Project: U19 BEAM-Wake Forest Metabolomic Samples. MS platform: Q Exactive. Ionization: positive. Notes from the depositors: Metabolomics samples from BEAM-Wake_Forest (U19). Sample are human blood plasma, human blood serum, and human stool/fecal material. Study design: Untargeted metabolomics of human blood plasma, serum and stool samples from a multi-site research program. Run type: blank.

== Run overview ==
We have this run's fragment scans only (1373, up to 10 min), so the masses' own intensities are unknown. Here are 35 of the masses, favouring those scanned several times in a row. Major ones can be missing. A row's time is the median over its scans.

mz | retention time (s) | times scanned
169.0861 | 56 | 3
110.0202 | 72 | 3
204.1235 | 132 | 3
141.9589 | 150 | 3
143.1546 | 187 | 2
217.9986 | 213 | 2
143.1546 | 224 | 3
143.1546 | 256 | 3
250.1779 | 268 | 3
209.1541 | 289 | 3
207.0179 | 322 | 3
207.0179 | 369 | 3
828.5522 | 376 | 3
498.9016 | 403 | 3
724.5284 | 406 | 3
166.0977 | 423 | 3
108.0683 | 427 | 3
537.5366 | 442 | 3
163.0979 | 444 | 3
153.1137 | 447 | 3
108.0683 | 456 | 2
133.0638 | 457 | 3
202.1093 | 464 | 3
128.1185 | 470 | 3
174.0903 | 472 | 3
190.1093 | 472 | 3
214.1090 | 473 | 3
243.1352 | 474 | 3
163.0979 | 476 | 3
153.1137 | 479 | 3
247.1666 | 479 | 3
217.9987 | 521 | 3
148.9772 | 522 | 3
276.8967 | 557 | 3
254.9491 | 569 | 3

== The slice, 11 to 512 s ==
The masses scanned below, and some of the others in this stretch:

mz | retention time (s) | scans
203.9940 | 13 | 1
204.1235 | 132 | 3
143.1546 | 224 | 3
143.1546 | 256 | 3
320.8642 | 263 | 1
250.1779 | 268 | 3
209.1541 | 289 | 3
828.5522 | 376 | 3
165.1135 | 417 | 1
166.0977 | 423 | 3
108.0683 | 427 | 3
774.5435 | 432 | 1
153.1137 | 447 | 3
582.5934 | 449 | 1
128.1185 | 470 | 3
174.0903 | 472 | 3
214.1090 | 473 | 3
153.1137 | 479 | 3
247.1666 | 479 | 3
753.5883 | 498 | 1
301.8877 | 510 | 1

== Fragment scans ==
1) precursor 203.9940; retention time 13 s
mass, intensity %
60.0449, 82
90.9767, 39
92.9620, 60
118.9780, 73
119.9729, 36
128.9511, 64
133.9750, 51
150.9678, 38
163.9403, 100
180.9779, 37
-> Likely inorganic or metal-containing ion.

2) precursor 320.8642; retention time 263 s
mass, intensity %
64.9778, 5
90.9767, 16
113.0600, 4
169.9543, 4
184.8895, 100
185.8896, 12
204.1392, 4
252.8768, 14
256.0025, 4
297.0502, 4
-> Likely inorganic or metal-containing ion.

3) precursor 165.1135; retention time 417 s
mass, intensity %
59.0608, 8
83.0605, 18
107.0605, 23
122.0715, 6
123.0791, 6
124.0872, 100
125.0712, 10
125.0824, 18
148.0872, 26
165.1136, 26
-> Composition C8H13N4+; not identified further. This scan alone may not settle the call.
Peak assignments:
- 59.0608 = C2H7N2+
- 83.0605 = C4H7N2+ (loss of C4H6N2)
- 107.0605 = C6H7N2+ (loss of C2H6N2)
- 122.0715 = C6H8N3+ (loss of C2H5N)
- 124.0872 = C6H10N3+ (loss of C2H3N)
- 125.0824 = C5H9N4+ (loss of C3H4)
- 148.0872 = C8H10N3+ (loss of NH3)
- 165.1136 = precursor

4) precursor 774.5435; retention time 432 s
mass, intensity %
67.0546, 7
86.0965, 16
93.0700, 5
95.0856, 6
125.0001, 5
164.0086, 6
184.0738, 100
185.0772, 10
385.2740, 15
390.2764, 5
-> Ion formula probably C45H77NO7P+. Class: Glycerophospholipids. This scan alone may not settle the call.
Peak assignments:
- 67.0546 = C5H7+
- 86.0965 = C5H12N+
- 93.0700 = C7H9+
- 95.0856 = C7H11+
- 125.0001 = C2H6O4P+
- 184.0738 = C5H15NO4P+
- 385.2740 = C25H37O3+
- 390.2764 = C20H41NO4P+

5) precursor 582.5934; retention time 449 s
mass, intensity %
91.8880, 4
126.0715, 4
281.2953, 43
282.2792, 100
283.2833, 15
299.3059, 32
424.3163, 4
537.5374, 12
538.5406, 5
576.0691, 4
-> Likely N-[2-(hexadecanoylamino)ethyl]octadecanamide, CCCCCCCCCCCCCCCCCC(=O)NCCNC(=O)CCCCCCCCCCCCCCC or a close isomer (C36H72N2O2, [M+NH4]+).
Peak assignments:
- 281.2953 = C18H37N2+
- 282.2792 = C18H36NO+
- 299.3059 = C18H39N2O+
- 537.5374 = C34H69N2O2+ (loss of C2H7N)

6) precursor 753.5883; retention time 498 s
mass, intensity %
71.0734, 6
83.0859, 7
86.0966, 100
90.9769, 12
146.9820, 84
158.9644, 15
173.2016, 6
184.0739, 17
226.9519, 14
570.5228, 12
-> Probably SM 36:1;O2, C41H83N2O6P, as [M+Na]+.
Peak assignments:
- 83.0859 = C6H11+
- 86.0966 = C5H12N+
- 146.9820 = C2H5NaO4P+
- 173.2016 = C10H25N2+
- 570.5228 = C36H69NNaO2+

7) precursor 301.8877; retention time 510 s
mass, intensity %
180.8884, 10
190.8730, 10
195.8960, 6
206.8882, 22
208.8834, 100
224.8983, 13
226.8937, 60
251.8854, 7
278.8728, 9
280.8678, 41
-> Likely inorganic or metal-containing ion.

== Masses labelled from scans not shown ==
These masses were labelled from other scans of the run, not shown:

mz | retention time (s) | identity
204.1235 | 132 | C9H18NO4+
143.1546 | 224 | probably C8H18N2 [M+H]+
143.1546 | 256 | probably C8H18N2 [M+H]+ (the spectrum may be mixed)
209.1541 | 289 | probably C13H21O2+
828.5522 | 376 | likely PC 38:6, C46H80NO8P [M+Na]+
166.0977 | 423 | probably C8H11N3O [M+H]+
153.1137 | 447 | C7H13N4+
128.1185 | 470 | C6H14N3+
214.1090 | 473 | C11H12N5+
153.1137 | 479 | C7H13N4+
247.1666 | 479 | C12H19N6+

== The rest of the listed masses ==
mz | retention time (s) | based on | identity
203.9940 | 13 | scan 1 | probably an inorganic or metal-containing ion
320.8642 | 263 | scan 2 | probably an inorganic or metal-containing ion
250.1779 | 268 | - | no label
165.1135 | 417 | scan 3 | probably C8H13N4+
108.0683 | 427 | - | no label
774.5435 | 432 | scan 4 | tentatively C45H77NO7P+
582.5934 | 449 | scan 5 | likely N-[2-(hexadecanoylamino)ethyl]octadecanamide or an isomer, C36H72N2O2 [M+NH4]+, usually a lab contaminant
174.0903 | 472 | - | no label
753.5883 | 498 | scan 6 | likely SM 36:1;O2, C41H83N2O6P [M+Na]+
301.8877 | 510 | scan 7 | probably an inorganic or metal-containing ion